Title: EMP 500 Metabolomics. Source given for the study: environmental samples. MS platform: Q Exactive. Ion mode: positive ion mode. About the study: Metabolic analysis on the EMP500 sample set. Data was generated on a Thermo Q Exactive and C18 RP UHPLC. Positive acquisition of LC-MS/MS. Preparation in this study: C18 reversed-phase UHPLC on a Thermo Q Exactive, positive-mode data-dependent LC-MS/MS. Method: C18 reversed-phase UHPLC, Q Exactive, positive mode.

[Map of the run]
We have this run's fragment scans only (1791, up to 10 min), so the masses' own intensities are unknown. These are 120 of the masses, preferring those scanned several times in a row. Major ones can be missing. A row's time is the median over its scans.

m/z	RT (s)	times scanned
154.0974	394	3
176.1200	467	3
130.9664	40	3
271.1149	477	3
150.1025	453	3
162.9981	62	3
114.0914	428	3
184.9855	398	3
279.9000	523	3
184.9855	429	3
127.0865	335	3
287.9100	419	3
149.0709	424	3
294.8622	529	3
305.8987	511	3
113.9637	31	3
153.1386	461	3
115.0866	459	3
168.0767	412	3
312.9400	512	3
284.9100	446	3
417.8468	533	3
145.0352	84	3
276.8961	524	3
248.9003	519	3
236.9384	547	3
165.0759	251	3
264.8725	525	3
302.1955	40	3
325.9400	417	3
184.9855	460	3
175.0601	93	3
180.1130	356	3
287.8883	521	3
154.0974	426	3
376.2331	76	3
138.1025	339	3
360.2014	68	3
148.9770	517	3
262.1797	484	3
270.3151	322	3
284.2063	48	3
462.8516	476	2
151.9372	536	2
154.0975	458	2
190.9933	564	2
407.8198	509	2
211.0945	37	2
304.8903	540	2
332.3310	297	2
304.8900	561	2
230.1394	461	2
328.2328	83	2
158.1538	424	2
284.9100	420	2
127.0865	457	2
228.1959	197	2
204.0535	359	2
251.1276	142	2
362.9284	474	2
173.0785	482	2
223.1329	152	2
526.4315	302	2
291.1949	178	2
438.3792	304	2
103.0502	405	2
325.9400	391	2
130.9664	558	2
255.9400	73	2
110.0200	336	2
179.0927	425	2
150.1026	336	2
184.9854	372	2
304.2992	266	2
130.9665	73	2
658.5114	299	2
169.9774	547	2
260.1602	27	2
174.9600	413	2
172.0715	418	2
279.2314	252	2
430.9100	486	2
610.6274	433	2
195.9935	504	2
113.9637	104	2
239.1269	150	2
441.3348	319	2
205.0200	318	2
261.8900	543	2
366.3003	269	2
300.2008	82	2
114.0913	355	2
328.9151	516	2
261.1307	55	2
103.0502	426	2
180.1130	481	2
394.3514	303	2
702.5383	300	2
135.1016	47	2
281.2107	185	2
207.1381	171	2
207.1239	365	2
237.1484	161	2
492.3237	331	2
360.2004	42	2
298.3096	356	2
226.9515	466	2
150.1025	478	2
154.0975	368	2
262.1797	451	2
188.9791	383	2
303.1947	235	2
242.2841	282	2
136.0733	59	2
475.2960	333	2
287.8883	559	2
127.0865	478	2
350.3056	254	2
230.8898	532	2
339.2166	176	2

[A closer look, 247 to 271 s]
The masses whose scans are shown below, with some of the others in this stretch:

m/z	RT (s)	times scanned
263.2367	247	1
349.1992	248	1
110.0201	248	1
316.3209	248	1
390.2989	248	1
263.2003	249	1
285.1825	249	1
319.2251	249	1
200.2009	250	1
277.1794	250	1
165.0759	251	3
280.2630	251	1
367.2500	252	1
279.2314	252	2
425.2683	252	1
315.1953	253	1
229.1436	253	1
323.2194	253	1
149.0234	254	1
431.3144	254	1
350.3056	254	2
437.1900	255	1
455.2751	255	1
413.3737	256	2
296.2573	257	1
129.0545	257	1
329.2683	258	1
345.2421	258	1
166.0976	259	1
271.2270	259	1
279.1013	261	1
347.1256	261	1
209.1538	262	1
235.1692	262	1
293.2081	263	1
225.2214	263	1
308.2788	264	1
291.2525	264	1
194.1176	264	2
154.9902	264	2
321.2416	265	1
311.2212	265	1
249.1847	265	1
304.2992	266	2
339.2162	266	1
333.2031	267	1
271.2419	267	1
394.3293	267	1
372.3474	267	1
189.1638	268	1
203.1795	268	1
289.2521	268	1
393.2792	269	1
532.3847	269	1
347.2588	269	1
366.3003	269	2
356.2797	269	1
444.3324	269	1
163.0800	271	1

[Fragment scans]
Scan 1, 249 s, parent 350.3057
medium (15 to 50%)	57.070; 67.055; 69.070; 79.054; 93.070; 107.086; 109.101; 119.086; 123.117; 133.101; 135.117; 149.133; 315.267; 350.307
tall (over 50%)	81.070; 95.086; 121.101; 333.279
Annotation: Ion formula C22H40NO2+; adduct and structure open. (p = 1.00).
Peak assignments: 350.307 = C22H40NO2+ (precursor); 333.279 = C22H37O2+; 149.133 = C11H17+; 135.117 = C10H15+; 133.101 = C10H13+; 123.117 = C9H15+; 121.101 = C9H13+; 119.086 = C9H11+; 109.101 = C8H13+; 107.086 = C8H11+; 95.086 = C7H11+; 93.070 = C7H9+; 81.070 = C6H9+; 79.054 = C6H7+; 69.070 = C5H9+; 67.055 = C5H7+; 57.070 = C4H9+

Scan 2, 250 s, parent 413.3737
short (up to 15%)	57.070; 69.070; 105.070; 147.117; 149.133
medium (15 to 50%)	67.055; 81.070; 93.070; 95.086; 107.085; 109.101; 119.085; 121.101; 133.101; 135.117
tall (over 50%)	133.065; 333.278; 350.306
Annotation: Formula candidates: C24H49N2O3+ 0.71. Top candidate: [M+H]+ of C24H48N2O3. Under C24H49N2O3+: assigned product ions: 350.306 C22H40NO2+, 149.133 C11H17+, 147.117 C11H15+, 135.117 C10H15+, 133.101 C10H13+, 133.065 C9H9O+, 121.101 C9H13+, 119.085 C9H11+, 109.101 C8H13+, 107.085 C8H11+, 105.070 C8H9+, 95.086 C7H11+, 93.070 C7H9+, 81.070 C6H9+, 69.070 C5H9+, 67.055 C5H7+, 57.070 C4H9+. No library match.

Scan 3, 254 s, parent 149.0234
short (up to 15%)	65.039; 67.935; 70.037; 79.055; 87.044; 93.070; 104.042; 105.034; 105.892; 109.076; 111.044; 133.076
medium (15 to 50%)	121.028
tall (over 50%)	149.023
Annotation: Ion formula C8H5O3+; adduct and structure open. (p = 1.00).
Peak assignments: 149.023 = C8H5O3+ (precursor); 121.028 = C7H5O2+; 105.034 = C7H5O+; 65.039 = C5H5+

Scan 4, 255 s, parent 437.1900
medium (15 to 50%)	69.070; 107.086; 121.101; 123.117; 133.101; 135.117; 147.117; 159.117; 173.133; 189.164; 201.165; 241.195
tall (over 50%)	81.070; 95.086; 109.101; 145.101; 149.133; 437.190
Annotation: Low-mass fragments fit 173.133 C13H17+, 159.117 C12H15+, 149.133 C11H17+, 147.117 C11H15+, 145.101 C11H13+, 135.117 C10H15+, 133.101 C10H13+, 123.117 C9H15+, 121.101 C9H13+, 109.101 C8H13+, 107.086 C8H11+, 95.086 C7H11+, 81.070 C6H9+, 69.070 C5H9+. Formula candidates: C33H25O+ 0.45; C25H29N2O3S+ 0.16. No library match.

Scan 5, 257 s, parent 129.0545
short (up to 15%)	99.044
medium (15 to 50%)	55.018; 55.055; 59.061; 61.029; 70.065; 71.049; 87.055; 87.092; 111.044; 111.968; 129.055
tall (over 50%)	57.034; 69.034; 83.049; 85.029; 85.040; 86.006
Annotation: Mass differences fit H2O to 111.044, CH2O2 to 83.049, C2H4O2 to 69.034, C2H2O3 to 55.055. Low-mass fragments fit 111.044 C6H7O2+, 99.044 C5H7O2+, 87.055 C3H7N2O+, 85.040 C3H5N2O+, 85.029 C4H5O2+, 83.049 C5H7O+, 71.049 C4H7O+, 69.034 C4H5O+, 61.029 C2H5O2+, 59.061 C2H7N2+, 57.034 C3H5O+, 55.055 C4H7+, 55.018 C3H3O+. Formula: undetermined. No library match.

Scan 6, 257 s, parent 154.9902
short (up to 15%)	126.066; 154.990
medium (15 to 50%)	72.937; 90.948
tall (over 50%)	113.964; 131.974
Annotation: Reads as inorganic or metal-containing ion. (p = 0.80)

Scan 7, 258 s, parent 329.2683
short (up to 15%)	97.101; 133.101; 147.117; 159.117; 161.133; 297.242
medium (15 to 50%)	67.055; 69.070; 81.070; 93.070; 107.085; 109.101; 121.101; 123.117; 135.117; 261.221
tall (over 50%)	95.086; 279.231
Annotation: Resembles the [M+H-H2O]+ spectrum of FA 18:1;O methyl ester (m/z 295.2632); the precursor differs by +H2O2. That gives C19H37O4+. The scaffold is a hypothesis.
Peak assignments: 297.242 = C18H33O3+; 279.231 = C18H31O2+; 161.133 = C12H17+; 147.117 = C11H15+; 135.117 = C10H15+; 133.101 = C10H13+; 123.117 = C9H15+; 121.101 = C9H13+; 109.101 = C8H13+; 107.085 = C8H11+; 97.101 = C7H13+; 95.086 = C7H11+; 93.070 = C7H9+; 81.070 = C6H9+; 69.070 = C5H9+; 67.055 = C5H7+

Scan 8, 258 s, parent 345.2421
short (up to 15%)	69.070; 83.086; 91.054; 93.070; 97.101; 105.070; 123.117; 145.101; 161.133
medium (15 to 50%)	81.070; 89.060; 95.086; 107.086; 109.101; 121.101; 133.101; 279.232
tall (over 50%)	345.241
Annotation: Best ion formula, uncertain: C20H34NaO3+. (p = 0.72).
Peak assignments: 345.241 = C20H34NaO3+ (precursor); 279.232 = C18H31O2+; 161.133 = C12H17+; 145.101 = C11H13+; 133.101 = C10H13+; 123.117 = C9H15+; 121.101 = C9H13+; 109.101 = C8H13+; 107.086 = C8H11+; 105.070 = C8H9+; 97.101 = C7H13+; 95.086 = C7H11+; 93.070 = C7H9+; 91.054 = C7H7+; 83.086 = C6H11+; 81.070 = C6H9+; 69.070 = C5H9+

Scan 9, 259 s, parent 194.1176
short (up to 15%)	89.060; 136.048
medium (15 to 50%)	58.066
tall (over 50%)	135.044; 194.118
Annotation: C11H16NO2+; most likely C11H16NO2 as [M]+. No structure assigned. (p = 0.86).
Peak assignments: 194.118 = C11H16NO2+ (precursor); 135.044 = C8H7O2+; 58.066 = C3H8N+
Structure candidates for C11H16NO2 [M]+, most likely first: (4-carboxyphenyl)methyl-trimethylazanium, C[N+](C)(C)Cc1ccc(C(=O)O)cc1, p=57%; (3-carboxyphenyl)methyl-trimethylazanium, C[N+](C)(C)Cc1cccc(C(=O)O)c1, p=6%; none of these, p=37%

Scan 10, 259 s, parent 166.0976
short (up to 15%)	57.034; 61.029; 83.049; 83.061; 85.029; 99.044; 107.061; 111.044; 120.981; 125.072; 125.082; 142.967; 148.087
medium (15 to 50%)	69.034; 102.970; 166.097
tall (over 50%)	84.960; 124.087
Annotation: C8H12N3O+; most likely C8H11N3O as [M+H]+. No structure assigned. (p = 0.78).
Peak assignments: 166.097 = C8H12N3O+ (precursor); 148.087 = C8H10N3+; 124.087 = C6H10N3+; 107.061 = C6H7N2+; 83.061 = C4H7N2+; 83.049 = C5H7O+; 69.034 = C4H5O+; 57.034 = C3H5O+

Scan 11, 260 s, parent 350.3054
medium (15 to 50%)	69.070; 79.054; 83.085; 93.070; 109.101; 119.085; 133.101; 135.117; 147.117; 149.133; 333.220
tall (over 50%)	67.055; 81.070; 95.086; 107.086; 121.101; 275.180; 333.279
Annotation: Ion formula C22H40NO2+; adduct and structure open. (p = 1.00).
Peak assignments: 333.279 = C22H37O2+; 149.133 = C11H17+; 147.117 = C11H15+; 135.117 = C10H15+; 133.101 = C10H13+; 121.101 = C9H13+; 119.085 = C9H11+; 109.101 = C8H13+; 107.086 = C8H11+; 95.086 = C7H11+; 93.070 = C7H9+; 83.085 = C6H11+; 81.070 = C6H9+; 79.054 = C6H7+; 69.070 = C5H9+; 67.055 = C5H7+

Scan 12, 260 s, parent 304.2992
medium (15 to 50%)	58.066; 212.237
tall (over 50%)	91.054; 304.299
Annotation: [M]+ of C21H38N; a weak lead is Benzododecinium, CCCCCCCCCCCC[N+](C)(C)Cc1ccccc1 or something close to it. (p = 0.70). Likely class: Benzene and substituted derivatives.
Peak assignments: 304.299 = C21H38N+ (precursor); 212.237 = C14H30N+; 91.054 = C7H7+; 58.066 = C3H8N+

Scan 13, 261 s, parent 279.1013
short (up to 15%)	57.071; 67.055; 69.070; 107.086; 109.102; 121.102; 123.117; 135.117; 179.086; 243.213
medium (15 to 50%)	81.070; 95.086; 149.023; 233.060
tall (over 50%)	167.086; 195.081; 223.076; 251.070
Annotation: C18H15O3+; most likely C18H14O3 as [M+H]+. No structure assigned. (p = 0.81).
Peak assignments: 251.070 = C16H11O3+; 233.060 = C16H9O2+; 223.076 = C15H11O2+; 195.081 = C14H11O+; 179.086 = C14H11+; 167.086 = C13H11+; 149.023 = C8H5O3+; 81.070 = C6H9+; 67.055 = C5H7+
Structure candidates, most likely first: 2-ethoxy-3-phenylnaphthalene-1,4-dione, CCOC1=C(c2ccccc2)C(=O)c2ccccc2C1=O as [M+H]+, p=49%; 2-ethoxy-6-phenylnaphthalene-1,4-dione, CCOC1=CC(=O)c2cc(-c3ccccc3)ccc2C1=O as [M+H]+, p=7%; ethyl 2-[3-(2-hydroxyphenyl)prop-2-enoyl]benzoate, CCOC(=O)c1ccccc1C(=O)C=Cc1ccccc1O as [M+H-H2O]+, p=4%; CCOC1=C(c2ccccc2)C(=O)C(=O)c2ccccc21 as [M+H]+ (in silico), p=3%; none of these, p=37%

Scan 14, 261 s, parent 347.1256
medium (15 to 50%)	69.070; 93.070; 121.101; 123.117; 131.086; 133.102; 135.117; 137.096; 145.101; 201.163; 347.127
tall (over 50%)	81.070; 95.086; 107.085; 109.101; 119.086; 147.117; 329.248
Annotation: C20H20NaO4+; most likely C20H20O4 as [M+Na]+. No structure assigned. This ion alone may not settle the call. (p = 0.86).
Peak assignments: 347.127 = C20H20NaO4+ (precursor); 147.117 = C11H15+; 145.101 = C11H13+; 137.096 = C9H13O+; 135.117 = C10H15+; 133.102 = C10H13+; 131.086 = C10H11+; 123.117 = C9H15+; 121.101 = C9H13+; 119.086 = C9H11+; 109.101 = C8H13+; 107.085 = C8H11+; 95.086 = C7H11+; 93.070 = C7H9+; 81.070 = C6H9+; 69.070 = C5H9+

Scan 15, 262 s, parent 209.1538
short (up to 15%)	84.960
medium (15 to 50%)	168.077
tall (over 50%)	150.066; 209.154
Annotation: Ion formula C13H21O2+; adduct and structure open. This scan alone may not settle the call.

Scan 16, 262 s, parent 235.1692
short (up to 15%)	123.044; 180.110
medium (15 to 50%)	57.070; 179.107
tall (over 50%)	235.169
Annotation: Likely 3,5-Ditert-butyl-4-hydroxybenzaldehyde, CC(C)(C)c1cc(C=O)cc(C(C)(C)C)c1O (C15H22O2, [M+H]+). (p = 0.88).
Peak assignments: 235.169 = C15H23O2+ (precursor); 179.107 = C11H15O2+ (*c1cc(C=O)cc(C(C)(C)C)c1O); 123.044 = C7H7O2+; 57.070 = C4H9+ (*C(C)(C)C)
Structure candidates for C15H22O2 [M+H]+, most likely first: 3,5-Ditert-butyl-4-hydroxybenzaldehyde, CC(C)(C)c1cc(C=O)cc(C(C)(C)C)c1O, p=88%; 3,5-Di-tert-butylsalicylaldehyde, CC(C)(C)c1cc(C=O)c(O)c(C(C)(C)C)c1, p=6%; none of these, p=6%

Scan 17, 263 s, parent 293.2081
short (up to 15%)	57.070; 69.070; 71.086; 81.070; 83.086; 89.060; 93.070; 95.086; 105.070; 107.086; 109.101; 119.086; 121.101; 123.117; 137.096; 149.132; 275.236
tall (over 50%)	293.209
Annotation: Low-mass fragments fit 123.117 C9H15+, 109.101 C8H13+, 95.086 C7H11+, 93.070 C7H9+, 89.060 C4H9O2+, 83.086 C6H11+, 81.070 C6H9+, 71.086 C5H11+, 69.070 C5H9+, 57.070 C4H9+. Often a marker: 89.060 (polyethylene glycol unit); isomers are possible. Formula: undetermined. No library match. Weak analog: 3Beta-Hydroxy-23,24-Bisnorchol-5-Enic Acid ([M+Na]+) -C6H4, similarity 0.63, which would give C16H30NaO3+.

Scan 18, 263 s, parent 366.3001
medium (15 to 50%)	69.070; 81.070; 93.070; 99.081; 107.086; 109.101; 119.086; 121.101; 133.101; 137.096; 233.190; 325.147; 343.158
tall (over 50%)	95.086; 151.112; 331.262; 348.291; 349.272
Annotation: Ion formula C22H40NO3+; adduct and structure open. (p = 0.99).
Peak assignments: 348.291 = C22H38NO2+; 331.262 = C22H35O2+; 233.190 = C16H25O+; 151.112 = C10H15O+; 137.096 = C9H13O+; 133.101 = C10H13+; 121.101 = C9H13+; 119.086 = C9H11+; 109.101 = C8H13+; 107.086 = C8H11+; 99.081 = C6H11O+; 95.086 = C7H11+; 93.070 = C7H9+; 81.070 = C6H9+; 69.070 = C5H9+

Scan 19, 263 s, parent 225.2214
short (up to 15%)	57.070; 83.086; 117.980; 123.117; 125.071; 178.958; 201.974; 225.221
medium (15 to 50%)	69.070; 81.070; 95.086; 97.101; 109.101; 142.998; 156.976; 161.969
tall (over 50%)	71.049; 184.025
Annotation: Ion formula C15H29O+; adduct and structure open. (p = 0.94).
Peak assignments: 225.221 = C15H29O+ (precursor); 123.117 = C9H15+; 109.101 = C8H13+; 97.101 = C7H13+; 95.086 = C7H11+; 83.086 = C6H11+; 81.070 = C6H9+; 71.049 = C4H7O+; 69.070 = C5H9+; 57.070 = C4H9+

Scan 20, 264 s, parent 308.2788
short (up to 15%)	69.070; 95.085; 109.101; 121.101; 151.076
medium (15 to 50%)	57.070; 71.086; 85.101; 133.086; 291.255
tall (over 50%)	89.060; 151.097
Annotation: [M+NH4]+ of C16H34O4; a weak lead is 2-[2-(2-decoxyethoxy)ethoxy]ethanol, CCCCCCCCCCOCCOCCOCCO or something close to it. (p = 0.53). Likely class: Organooxygen compounds.
Peak assignments: 151.097 = C6H15O4+; 121.101 = C9H13+; 109.101 = C8H13+; 95.085 = C7H11+; 85.101 = C6H13+; 71.086 = C5H11+; 69.070 = C5H9+; 57.070 = C4H9+

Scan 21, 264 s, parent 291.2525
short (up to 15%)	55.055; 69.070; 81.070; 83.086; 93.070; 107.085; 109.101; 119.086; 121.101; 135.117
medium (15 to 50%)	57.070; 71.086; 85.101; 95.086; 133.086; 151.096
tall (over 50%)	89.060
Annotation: Appears at about the same time as scan 20, and the two masses fit one molecule, C16H34O4, as [M+NH4]+ there and [M+H]+ here. [M+H]+ of C16H34O4; a weak lead is 2-[2-(2-decoxyethoxy)ethoxy]ethanol, CCCCCCCCCCOCCOCCOCCO or something close to it. (p = 0.66). Likely class: Organooxygen compounds.
Peak assignments: 151.096 = C6H15O4+; 135.117 = C10H15+; 121.101 = C9H13+; 119.086 = C9H11+; 109.101 = C8H13+; 107.085 = C8H11+; 95.086 = C7H11+; 93.070 = C7H9+; 85.101 = C6H13+; 83.086 = C6H11+; 81.070 = C6H9+; 71.086 = C5H11+; 69.070 = C5H9+; 57.070 = C4H9+; 55.055 = C4H7+

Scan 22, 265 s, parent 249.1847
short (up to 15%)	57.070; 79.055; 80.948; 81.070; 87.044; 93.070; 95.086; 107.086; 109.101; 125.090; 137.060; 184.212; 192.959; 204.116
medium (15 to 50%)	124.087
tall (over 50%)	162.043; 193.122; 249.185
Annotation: Ion formula C16H25O2+; adduct and structure open. This scan alone may not settle the call.

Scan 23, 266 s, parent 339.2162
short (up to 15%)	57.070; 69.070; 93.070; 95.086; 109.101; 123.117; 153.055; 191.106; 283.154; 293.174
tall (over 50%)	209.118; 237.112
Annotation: C19H31O5+; most likely C19H30O5 as [M+H]+. No structure assigned. (p = 0.93).
Peak assignments: 293.174 = C17H25O4+; 283.154 = C15H23O5+; 237.112 = C13H17O4+; 209.118 = C12H17O3+; 191.106 = C12H15O2+; 153.055 = C8H9O3+; 123.117 = C9H15+; 109.101 = C8H13+; 95.086 = C7H11+; 93.070 = C7H9+; 69.070 = C5H9+; 57.070 = C4H9+

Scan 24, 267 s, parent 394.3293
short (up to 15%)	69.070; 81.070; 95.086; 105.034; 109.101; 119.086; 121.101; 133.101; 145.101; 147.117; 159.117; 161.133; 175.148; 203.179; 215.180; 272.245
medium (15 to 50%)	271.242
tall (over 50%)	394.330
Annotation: Ion formula C22H45NNaO3+; adduct and structure open. This ion alone may not settle the call. (p = 0.93).
Peak assignments: 394.330 = C22H45NNaO3+ (precursor); 271.242 = C20H31+; 215.180 = C16H23+; 203.179 = C15H23+; 175.148 = C13H19+; 161.133 = C12H17+; 159.117 = C12H15+; 147.117 = C11H15+; 145.101 = C11H13+; 133.101 = C10H13+; 121.101 = C9H13+; 119.086 = C9H11+; 109.101 = C8H13+; 95.086 = C7H11+; 81.070 = C6H9+; 69.070 = C5H9+

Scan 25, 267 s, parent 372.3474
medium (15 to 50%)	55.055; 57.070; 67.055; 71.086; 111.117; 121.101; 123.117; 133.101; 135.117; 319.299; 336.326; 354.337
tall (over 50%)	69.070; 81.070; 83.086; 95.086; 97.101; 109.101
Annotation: Ion formula C22H46NO3+; adduct and structure open. (p = 0.99).
Peak assignments: 354.337 = C22H44NO2+; 336.326 = C22H42NO+; 319.299 = C22H39O+; 135.117 = C10H15+; 133.101 = C10H13+; 123.117 = C9H15+; 121.101 = C9H13+; 111.117 = C8H15+; 109.101 = C8H13+; 97.101 = C7H13+; 95.086 = C7H11+; 83.086 = C6H11+; 81.070 = C6H9+; 71.086 = C5H11+; 69.070 = C5H9+; 67.055 = C5H7+; 57.070 = C4H9+; 55.055 = C4H7+

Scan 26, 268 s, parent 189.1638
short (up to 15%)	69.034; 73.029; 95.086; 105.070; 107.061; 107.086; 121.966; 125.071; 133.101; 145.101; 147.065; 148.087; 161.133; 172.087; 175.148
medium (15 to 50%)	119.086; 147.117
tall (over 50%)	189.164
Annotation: Ion formula C14H21+; adduct and structure open. (p = 1.00).
Peak assignments: 189.164 = C14H21+ (precursor); 175.148 = C13H19+; 161.133 = C12H17+; 147.117 = C11H15+; 145.101 = C11H13+; 133.101 = C10H13+; 119.086 = C9H11+; 107.086 = C8H11+; 105.070 = C8H9+; 95.086 = C7H11+

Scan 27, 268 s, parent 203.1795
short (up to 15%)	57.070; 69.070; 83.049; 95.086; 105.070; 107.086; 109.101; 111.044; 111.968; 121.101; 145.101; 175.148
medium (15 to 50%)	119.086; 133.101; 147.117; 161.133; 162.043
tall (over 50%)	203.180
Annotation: Ion formula C15H23+; adduct and structure open. (p = 1.00).
Peak assignments: 203.180 = C15H23+ (precursor); 175.148 = C13H19+; 161.133 = C12H17+; 147.117 = C11H15+; 145.101 = C11H13+; 133.101 = C10H13+; 121.101 = C9H13+; 119.086 = C9H11+; 109.101 = C8H13+; 107.086 = C8H11+; 105.070 = C8H9+; 95.086 = C7H11+; 69.070 = C5H9+; 57.070 = C4H9+

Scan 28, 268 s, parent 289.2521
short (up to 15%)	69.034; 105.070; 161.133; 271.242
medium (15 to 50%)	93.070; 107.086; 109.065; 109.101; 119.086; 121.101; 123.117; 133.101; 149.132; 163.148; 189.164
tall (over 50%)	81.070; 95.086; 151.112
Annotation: Ion formula C20H33O+; adduct and structure open. (p = 1.00).
Peak assignments: 271.242 = C20H31+; 189.164 = C14H21+; 163.148 = C12H19+; 161.133 = C12H17+; 151.112 = C10H15O+; 149.132 = C11H17+; 133.101 = C10H13+; 123.117 = C9H15+; 121.101 = C9H13+; 119.086 = C9H11+; 109.101 = C8H13+; 109.065 = C7H9O+; 107.086 = C8H11+; 105.070 = C8H9+; 95.086 = C7H11+; 93.070 = C7H9+; 81.070 = C6H9+; 69.034 = C4H5O+

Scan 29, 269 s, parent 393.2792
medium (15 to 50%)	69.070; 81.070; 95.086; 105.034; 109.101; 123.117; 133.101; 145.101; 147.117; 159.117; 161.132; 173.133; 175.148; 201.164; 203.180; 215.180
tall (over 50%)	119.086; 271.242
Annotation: Best ion formula, uncertain: C27H37O2+. (p = 0.56).
Peak assignments: 271.242 = C20H31+; 215.180 = C16H23+; 203.180 = C15H23+; 201.164 = C15H21+; 175.148 = C13H19+; 173.133 = C13H17+; 161.132 = C12H17+; 159.117 = C12H15+; 147.117 = C11H15+; 145.101 = C11H13+; 133.101 = C10H13+; 123.117 = C9H15+; 119.086 = C9H11+; 109.101 = C8H13+; 105.034 = C7H5O+; 95.086 = C7H11+; 81.070 = C6H9+; 69.070 = C5H9+

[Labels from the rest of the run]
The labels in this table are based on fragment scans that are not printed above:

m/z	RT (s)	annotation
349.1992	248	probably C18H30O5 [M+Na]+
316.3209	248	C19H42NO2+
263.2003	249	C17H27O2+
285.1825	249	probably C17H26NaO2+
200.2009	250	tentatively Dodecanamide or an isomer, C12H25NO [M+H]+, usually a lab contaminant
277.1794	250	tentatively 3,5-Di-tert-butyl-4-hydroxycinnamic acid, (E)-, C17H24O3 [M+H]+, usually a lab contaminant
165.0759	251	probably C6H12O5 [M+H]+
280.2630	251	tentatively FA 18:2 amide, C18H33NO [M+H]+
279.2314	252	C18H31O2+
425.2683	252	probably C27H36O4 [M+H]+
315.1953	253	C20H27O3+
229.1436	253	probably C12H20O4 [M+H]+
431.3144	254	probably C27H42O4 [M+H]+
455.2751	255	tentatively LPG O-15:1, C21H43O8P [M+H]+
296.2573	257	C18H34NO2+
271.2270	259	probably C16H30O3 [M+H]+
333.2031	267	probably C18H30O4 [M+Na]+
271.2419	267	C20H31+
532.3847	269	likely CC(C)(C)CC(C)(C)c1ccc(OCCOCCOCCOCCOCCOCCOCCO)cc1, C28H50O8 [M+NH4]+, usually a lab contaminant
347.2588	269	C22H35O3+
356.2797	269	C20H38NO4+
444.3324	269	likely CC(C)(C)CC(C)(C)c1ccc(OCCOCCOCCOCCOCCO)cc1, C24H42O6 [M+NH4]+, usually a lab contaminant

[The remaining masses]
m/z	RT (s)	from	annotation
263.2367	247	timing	probably [M+H-NH3]+ of the molecule that gives 280.2630 (tentatively FA 18:2 amide)
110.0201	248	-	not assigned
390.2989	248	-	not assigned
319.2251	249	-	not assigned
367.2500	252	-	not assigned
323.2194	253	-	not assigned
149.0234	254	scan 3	C8H5O3+
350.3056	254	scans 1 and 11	C22H40NO2+
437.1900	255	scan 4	not assigned
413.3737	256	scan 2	not assigned
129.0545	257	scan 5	not assigned
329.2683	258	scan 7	C19H37O4+
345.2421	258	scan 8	tentatively C20H34NaO3+
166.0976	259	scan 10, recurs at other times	probably C8H11N3O [M+H]+ (perhaps background, or a peak's tail)
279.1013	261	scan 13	probably C18H14O3 [M+H]+
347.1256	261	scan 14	probably C20H20O4 [M+Na]+
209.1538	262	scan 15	probably C13H21O2+
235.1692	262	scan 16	likely 3,5-Ditert-butyl-4-hydroxybenzaldehyde, C15H22O2 [M+H]+, usually a lab contaminant
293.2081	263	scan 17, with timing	probably [M+Na]+ of the molecule that gives 271.2270 (C16H30O3)
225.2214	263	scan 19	C15H29O+
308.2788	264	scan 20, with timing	probably [M+NH4]+ of the molecule that gives 291.2525 (tentatively 2-[2-(2-decoxyethoxy)ethoxy]ethanol or an isomer), usually a lab contaminant
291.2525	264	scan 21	tentatively 2-[2-(2-decoxyethoxy)ethoxy]ethanol or an isomer, C16H34O4 [M+H]+, usually a lab contaminant
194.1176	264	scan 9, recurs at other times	probably C11H16NO2 [M]+ (perhaps background, or a peak's tail)
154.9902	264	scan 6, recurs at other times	probably an inorganic or metal-containing ion (perhaps background, or a peak's tail)
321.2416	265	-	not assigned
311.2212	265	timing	probably [M+H]+ of the molecule that gives 333.2031 (C18H30O4)
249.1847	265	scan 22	probably C16H25O2+
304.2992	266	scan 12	tentatively Benzododecinium or an isomer, C21H38N [M]+, usually a lab contaminant
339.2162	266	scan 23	probably C19H30O5 [M+H]+
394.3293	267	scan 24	probably C22H45NNaO3+
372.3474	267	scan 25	C22H46NO3+
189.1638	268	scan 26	C14H21+
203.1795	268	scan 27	C15H23+
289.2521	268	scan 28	C20H33O+
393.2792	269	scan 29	tentatively C27H37O2+
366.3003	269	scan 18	C22H40NO3+
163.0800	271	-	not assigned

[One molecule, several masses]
- At 251 s, 2 masses probably come from one molecule, tentatively FA 18:2 amide (C18H33NO): 280.2630 [M+H]+ and 263.2367 [M+H-NH3]+.
- At 259 s, 2 masses probably come from one molecule, C16H30O3: 271.2270 [M+H]+ and 293.2081 [M+Na]+.
- At 264 s, 2 masses probably come from one molecule, tentatively 2-[2-(2-decoxyethoxy)ethoxy]ethanol or an isomer (C16H34O4), usually a lab contaminant: 291.2525 [M+H]+ and 308.2788 [M+NH4]+.
- At 267 s, 2 masses probably come from one molecule, C18H30O4: 333.2031 [M+Na]+ and 311.2212 [M+H]+.